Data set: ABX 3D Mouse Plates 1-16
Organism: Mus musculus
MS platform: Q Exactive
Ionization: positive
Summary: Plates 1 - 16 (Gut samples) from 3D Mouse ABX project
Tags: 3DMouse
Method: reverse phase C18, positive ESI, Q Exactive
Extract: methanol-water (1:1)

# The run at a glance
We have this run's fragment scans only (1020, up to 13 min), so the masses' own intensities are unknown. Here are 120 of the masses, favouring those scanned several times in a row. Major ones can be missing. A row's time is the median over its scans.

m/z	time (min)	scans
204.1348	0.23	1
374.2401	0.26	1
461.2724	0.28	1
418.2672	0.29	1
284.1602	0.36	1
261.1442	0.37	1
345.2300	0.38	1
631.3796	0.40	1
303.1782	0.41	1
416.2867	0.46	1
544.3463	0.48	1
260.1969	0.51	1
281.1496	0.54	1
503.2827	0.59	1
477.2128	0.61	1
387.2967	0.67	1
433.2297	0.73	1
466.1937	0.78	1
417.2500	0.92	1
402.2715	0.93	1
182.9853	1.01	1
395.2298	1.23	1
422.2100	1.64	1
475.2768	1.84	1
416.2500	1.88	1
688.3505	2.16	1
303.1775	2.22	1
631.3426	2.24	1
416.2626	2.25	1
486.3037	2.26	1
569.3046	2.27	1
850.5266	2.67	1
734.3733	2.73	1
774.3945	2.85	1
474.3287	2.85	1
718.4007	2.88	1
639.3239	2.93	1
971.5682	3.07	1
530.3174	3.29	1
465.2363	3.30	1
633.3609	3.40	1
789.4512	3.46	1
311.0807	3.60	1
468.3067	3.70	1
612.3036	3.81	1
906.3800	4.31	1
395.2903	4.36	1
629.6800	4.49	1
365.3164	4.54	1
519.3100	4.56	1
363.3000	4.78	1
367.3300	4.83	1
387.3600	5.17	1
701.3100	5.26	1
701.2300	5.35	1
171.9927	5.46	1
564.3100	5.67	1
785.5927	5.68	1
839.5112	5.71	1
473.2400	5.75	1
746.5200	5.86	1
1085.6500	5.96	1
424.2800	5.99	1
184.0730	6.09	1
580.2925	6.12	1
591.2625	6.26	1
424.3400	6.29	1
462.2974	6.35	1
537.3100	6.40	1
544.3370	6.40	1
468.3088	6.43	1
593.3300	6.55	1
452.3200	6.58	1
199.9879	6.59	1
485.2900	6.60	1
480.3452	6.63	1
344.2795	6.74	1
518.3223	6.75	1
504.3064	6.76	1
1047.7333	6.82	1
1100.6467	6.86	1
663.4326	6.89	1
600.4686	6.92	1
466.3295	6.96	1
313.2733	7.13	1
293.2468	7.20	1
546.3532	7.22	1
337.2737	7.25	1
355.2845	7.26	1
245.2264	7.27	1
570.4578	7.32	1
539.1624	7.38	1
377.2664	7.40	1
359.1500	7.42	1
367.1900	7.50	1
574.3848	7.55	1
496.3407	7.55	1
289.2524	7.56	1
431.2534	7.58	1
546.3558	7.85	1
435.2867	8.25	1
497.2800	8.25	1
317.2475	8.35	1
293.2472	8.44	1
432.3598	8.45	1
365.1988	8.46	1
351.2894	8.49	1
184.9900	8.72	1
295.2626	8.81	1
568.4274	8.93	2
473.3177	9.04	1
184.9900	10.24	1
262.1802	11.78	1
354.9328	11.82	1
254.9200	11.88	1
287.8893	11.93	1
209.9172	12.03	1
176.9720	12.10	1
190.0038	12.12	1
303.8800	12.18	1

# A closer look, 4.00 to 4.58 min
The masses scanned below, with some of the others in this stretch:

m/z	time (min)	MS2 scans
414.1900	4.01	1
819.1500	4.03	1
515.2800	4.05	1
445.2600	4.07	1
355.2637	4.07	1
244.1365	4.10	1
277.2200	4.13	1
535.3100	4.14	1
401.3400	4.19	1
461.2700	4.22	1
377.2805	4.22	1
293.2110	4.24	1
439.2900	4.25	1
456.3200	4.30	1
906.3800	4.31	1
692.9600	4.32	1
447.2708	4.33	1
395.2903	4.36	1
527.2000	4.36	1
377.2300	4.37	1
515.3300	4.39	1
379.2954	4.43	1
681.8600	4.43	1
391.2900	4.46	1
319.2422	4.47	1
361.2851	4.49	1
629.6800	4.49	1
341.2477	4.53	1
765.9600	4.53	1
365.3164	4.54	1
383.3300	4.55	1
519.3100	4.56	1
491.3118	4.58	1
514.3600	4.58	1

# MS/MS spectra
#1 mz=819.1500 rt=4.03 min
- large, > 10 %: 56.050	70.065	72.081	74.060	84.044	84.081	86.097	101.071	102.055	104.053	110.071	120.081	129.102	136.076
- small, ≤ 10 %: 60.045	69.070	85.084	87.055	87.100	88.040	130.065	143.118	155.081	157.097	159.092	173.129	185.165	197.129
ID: By mass alone: 159.092 C10H11N2+, 129.102 C6H13N2O+, 120.081 C8H10N+, 110.071 C5H8N3+, 102.055 C4H8NO2+, 101.071 C4H9N2O+, 86.097 C5H12N+, 84.081 C5H10N+, 84.044 C4H6NO+, 74.060 C3H8NO+, 72.081 C4H10N+, 70.065 C4H8N+, 56.050 C3H6N+. Commonly read as 120.081 (phenylalanine immonium), 110.071 (histidine immonium), 86.097 (leucine or isoleucine immonium), though other structures fit.

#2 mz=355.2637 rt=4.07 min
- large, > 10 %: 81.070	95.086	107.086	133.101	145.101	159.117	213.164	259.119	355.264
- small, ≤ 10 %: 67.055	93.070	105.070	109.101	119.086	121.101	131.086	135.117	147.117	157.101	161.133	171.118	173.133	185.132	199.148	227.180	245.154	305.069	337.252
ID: Ion formula probably C24H35O2+. (p = 0.76).
Peaks: 67.055 C5H7+; 81.070 C6H9+; 93.070 C7H9+; 95.086 C7H11+; 105.070 C8H9+; 107.086 C8H11+; 109.101 C8H13+; 119.086 C9H11+; 121.101 C9H13+; 131.086 C10H11+; 133.101 C10H13+; 135.117 C10H15+; 145.101 C11H13+; 147.117 C11H15+; 157.101 C12H13+; 159.117 C12H15+; 161.133 C12H17+; 171.118 C13H15+; 173.133 C13H17+; 185.132 C14H17+; 199.148 C15H19+; 213.164 C16H21+; 227.180 C17H23+; 245.154 C16H21O2+; 337.252 C24H33O+ loss of H2O; 355.264 C24H35O2+ precursor

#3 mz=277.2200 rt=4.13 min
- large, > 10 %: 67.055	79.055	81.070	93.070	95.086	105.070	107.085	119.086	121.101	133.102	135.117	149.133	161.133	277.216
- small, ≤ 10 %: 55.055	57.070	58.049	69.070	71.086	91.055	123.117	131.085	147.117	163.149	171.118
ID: By mass alone: 71.086 C5H11+, 69.070 C5H9+, 67.055 C5H7+, 57.070 C4H9+, 55.055 C4H7+.

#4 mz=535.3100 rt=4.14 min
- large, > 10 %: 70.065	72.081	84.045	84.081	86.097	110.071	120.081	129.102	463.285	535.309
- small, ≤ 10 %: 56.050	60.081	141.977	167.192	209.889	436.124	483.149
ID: By mass alone: 120.081 C8H10N+, 110.071 C5H8N3+, 86.097 C5H12N+, 84.081 C5H10N+, 84.045 C4H6NO+, 72.081 C4H10N+, 70.065 C4H8N+, 60.081 C3H10N+. Commonly read as 120.081 (phenylalanine immonium), 86.097 (leucine or isoleucine immonium), 84.081 (lysine or pipecolate immonium), though other structures fit.

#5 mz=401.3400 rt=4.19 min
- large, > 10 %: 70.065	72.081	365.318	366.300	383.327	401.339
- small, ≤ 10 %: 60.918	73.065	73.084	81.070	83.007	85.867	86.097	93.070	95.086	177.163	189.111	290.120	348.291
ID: C22H45N2O4+; most likely C22H44N2O4 as [M+H]+. No structure assigned. (p = 0.90).
Peaks: 70.065 C4H8N+; 72.081 C4H10N+; 73.065 C4H9O+; 81.070 C6H9+; 86.097 C5H12N+; 93.070 C7H9+; 95.086 C7H11+; 177.163 C13H21+; 348.291 C22H38NO2+ loss of 2 H2O + NH3; 365.318 C22H41N2O2+ loss of 2 H2O; 366.300 C22H40NO3+ loss of H2O + NH3; 383.327 C22H43N2O3+ loss of H2O; 401.339 C22H45N2O4+ precursor

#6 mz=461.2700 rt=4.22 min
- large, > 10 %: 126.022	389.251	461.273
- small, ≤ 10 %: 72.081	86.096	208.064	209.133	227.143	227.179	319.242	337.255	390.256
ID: C21H42NaO9+; most likely C21H42O9 as [M+Na]+. No structure assigned. A better scan would help confirm this. (p = 0.83).
Ranked candidates for C21H42O9 [M+Na]+: CCCCCCOCCOCCOCCOCCOCCOCCOCCC(=O)O, p=0.31; CC(O)COC(C)COC(C)COC(C)COC(C)COC(C)COCCC(=O)O, p=0.14; other, p=0.55
Peaks: 209.133 C16H17+; 227.143 C16H19O+; 389.251 C18H38NaO7+ loss of C3H4O2; 461.273 C21H42NaO9+ precursor

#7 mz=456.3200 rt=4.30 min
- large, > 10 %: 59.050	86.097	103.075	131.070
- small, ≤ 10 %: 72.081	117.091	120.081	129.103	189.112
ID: By mass alone: 131.070 C6H11O3+, 103.075 C5H11O2+, 86.097 C5H12N+, 59.050 C3H7O+. Commonly read as 86.097 (leucine or isoleucine immonium), though other structures fit.

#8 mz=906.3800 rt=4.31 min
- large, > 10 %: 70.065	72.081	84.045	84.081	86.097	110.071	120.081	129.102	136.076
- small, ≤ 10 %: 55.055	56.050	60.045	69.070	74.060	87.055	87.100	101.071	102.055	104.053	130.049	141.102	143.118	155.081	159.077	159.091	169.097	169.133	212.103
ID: By mass alone: 120.081 C8H10N+, 110.071 C5H8N3+, 101.071 C4H9N2O+, 86.097 C5H12N+, 84.081 C5H10N+, 84.045 C4H6NO+, 72.081 C4H10N+, 70.065 C4H8N+, 56.050 C3H6N+, 55.055 C4H7+. Commonly read as 120.081 (phenylalanine immonium), 110.071 (histidine immonium), 86.097 (leucine or isoleucine immonium), though other structures fit.

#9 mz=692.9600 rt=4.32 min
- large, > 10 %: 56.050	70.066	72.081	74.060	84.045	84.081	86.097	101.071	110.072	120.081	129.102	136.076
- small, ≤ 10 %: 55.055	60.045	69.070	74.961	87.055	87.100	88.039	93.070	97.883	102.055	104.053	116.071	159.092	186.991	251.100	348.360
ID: By mass alone: 159.092 C10H11N2+, 136.076 C8H10NO+, 120.081 C8H10N+, 101.071 C4H9N2O+, 86.097 C5H12N+, 84.081 C5H10N+, 84.045 C4H6NO+, 74.060 C3H8NO+, 72.081 C4H10N+, 70.066 C4H8N+, 56.050 C3H6N+, 55.055 C4H7+. Commonly read as 136.076 (tyrosine immonium), 120.081 (phenylalanine immonium), 86.097 (leucine or isoleucine immonium), though other structures fit.

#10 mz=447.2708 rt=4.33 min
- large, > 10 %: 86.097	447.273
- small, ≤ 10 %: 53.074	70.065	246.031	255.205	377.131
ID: By mass alone: 86.097 C5H12N+, 70.065 C4H8N+. Commonly read as 86.097 (leucine or isoleucine immonium), 70.065 (proline immonium), though other structures fit.

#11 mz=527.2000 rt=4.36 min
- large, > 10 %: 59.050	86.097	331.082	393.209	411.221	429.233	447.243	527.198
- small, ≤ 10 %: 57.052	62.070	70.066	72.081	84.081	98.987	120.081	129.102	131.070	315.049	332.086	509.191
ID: Neutral losses: SO3 to 447.243. By mass alone: 120.081 C8H10N+, 86.097 C5H12N+, 84.081 C5H10N+, 72.081 C4H10N+, 70.066 C4H8N+, 59.050 C3H7O+. Commonly read as 86.097 (leucine or isoleucine immonium), though other structures fit.

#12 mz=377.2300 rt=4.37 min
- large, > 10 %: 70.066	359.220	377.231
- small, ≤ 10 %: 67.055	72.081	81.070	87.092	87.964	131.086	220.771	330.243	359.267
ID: Tentative formulas, best first: C18H29N6O3+ 0.27. Neutral losses: H2O to 359.220. By mass alone: 131.086 C10H11+, 87.092 C4H11N2+, 81.070 C6H9+, 72.081 C4H10N+, 70.066 C4H8N+, 67.055 C5H7+. Commonly read as 70.066 (proline immonium), though other structures fit.

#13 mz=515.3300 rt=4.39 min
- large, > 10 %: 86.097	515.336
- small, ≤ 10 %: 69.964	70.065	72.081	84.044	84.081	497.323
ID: By mass alone: 86.097 C5H12N+, 84.081 C5H10N+, 84.044 C4H6NO+, 72.081 C4H10N+, 70.065 C4H8N+. Commonly read as 86.097 (leucine or isoleucine immonium), 84.081 (lysine or pipecolate immonium), 84.044 (glutamate or glutamine fragment), though other structures fit.

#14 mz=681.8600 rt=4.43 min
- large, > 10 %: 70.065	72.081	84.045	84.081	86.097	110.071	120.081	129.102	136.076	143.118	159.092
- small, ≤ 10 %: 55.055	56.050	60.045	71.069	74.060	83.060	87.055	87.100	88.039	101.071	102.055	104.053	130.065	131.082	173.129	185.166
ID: By mass alone: 159.092 C10H11N2+, 143.118 C7H15N2O+, 136.076 C8H10NO+, 129.102 C6H13N2O+, 120.081 C8H10N+, 110.071 C5H8N3+, 102.055 C4H8NO2+, 87.055 C3H7N2O+, 86.097 C5H12N+, 84.081 C5H10N+, 84.045 C4H6NO+, 74.060 C3H8NO+, 72.081 C4H10N+, 70.065 C4H8N+, 60.045 C2H6NO+, 56.050 C3H6N+, 55.055 C4H7+. Commonly read as 136.076 (tyrosine immonium), 120.081 (phenylalanine immonium), 110.071 (histidine immonium), though other structures fit.

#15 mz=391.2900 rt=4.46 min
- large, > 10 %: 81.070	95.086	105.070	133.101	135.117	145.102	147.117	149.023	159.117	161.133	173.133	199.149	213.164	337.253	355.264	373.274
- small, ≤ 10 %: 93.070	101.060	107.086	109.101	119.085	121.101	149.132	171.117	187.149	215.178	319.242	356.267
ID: By mass alone: 173.133 C13H17+, 161.133 C12H17+, 159.117 C12H15+, 147.117 C11H15+, 145.102 C11H13+, 135.117 C10H15+, 133.101 C10H13+, 121.101 C9H13+, 109.101 C8H13+, 107.086 C8H11+, 105.070 C8H9+, 95.086 C7H11+, 93.070 C7H9+, 81.070 C6H9+.

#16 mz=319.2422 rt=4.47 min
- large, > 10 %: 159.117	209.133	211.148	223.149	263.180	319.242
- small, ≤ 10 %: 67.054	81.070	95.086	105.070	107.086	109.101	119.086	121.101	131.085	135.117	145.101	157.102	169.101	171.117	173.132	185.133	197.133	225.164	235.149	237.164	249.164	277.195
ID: Ion formula probably C24H31+. A better scan would help confirm this. (p = 0.74).
Peaks: 67.054 C5H7+; 81.070 C6H9+; 95.086 C7H11+; 105.070 C8H9+; 107.086 C8H11+; 109.101 C8H13+; 119.086 C9H11+; 121.101 C9H13+; 131.085 C10H11+; 135.117 C10H15+; 145.101 C11H13+; 157.102 C12H13+; 159.117 C12H15+; 169.101 C13H13+; 171.117 C13H15+; 173.132 C13H17+; 185.133 C14H17+; 197.133 C15H17+; 209.133 C16H17+; 211.148 C16H19+; 223.149 C17H19+ loss of C7H12; 225.164 C17H21+ loss of C7H10; 235.149 C18H19+ loss of C6H12; 237.164 C18H21+ loss of C6H10; 249.164 C19H21+ loss of C5H10; 263.180 C20H23+ loss of C4H8; 277.195 C21H25+ loss of C3H6; 319.242 C24H31+ precursor

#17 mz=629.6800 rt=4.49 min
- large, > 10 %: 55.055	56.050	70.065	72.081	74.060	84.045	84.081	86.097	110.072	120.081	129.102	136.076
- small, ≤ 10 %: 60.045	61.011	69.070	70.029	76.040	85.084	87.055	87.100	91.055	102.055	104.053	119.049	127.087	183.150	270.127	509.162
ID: By mass alone: 129.102 C6H13N2O+, 120.081 C8H10N+, 110.072 C5H8N3+, 87.055 C3H7N2O+, 86.097 C5H12N+, 84.081 C5H10N+, 84.045 C4H6NO+, 74.060 C3H8NO+, 72.081 C4H10N+, 70.065 C4H8N+, 60.045 C2H6NO+, 56.050 C3H6N+, 55.055 C4H7+. Commonly read as 120.081 (phenylalanine immonium), 110.072 (histidine immonium), 86.097 (leucine or isoleucine immonium), though other structures fit.

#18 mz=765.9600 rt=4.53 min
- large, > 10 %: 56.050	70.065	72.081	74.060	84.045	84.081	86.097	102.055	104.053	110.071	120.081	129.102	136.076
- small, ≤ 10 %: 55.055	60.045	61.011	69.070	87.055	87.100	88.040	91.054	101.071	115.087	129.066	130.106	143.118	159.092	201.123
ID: By mass alone: 136.076 C8H10NO+, 129.102 C6H13N2O+, 120.081 C8H10N+, 115.087 C5H11N2O+, 110.071 C5H8N3+, 102.055 C4H8NO2+, 101.071 C4H9N2O+, 91.054 C7H7+, 88.040 C3H6NO2+, 87.055 C3H7N2O+, 86.097 C5H12N+, 84.081 C5H10N+, 84.045 C4H6NO+, 74.060 C3H8NO+, 72.081 C4H10N+, 70.065 C4H8N+, 69.070 C5H9+, 60.045 C2H6NO+, 56.050 C3H6N+, 55.055 C4H7+. Commonly read as 136.076 (tyrosine immonium), 120.081 (phenylalanine immonium), 110.071 (histidine immonium), though other structures fit.

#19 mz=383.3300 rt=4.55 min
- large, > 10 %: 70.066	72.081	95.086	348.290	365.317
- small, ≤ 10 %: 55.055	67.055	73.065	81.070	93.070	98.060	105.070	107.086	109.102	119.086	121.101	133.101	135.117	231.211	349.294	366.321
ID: By mass alone: 121.101 C9H13+, 109.102 C8H13+, 95.086 C7H11+, 93.070 C7H9+, 81.070 C6H9+, 72.081 C4H10N+, 70.066 C4H8N+, 67.055 C5H7+. Commonly read as 70.066 (proline immonium), though other structures fit.

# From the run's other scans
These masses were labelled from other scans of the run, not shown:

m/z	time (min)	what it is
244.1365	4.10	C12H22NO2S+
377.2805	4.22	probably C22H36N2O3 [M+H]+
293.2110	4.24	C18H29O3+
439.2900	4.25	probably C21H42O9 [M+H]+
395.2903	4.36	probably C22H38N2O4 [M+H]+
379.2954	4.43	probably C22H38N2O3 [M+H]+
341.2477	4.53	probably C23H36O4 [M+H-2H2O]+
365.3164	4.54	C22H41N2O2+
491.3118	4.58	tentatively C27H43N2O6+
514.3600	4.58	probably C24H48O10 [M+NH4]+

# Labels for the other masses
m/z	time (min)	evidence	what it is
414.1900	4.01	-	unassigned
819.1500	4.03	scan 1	unassigned
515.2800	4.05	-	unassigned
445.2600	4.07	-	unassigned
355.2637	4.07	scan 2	tentatively C24H35O2+
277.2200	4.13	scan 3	unassigned
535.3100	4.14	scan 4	unassigned
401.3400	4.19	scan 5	probably C22H44N2O4 [M+H]+
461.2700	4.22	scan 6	probably C21H42O9 [M+Na]+
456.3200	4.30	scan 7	unassigned
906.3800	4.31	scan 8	unassigned
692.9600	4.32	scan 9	unassigned
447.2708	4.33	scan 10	unassigned
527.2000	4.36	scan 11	unassigned
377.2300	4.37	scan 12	unassigned
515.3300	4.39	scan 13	unassigned
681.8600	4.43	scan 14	unassigned
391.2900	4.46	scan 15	unassigned
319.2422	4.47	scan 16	tentatively C24H31+
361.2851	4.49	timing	probably [M+H-H2O]+ of the molecule that gives 379.2954 (C22H38N2O3)
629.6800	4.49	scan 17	unassigned
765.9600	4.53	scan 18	unassigned
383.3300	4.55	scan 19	unassigned
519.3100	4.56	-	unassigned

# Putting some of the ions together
- At 4.43 min, 2 masses probably come from one molecule, C22H38N2O3: 379.2954 [M+H]+ and 361.2851 [M+H-H2O]+.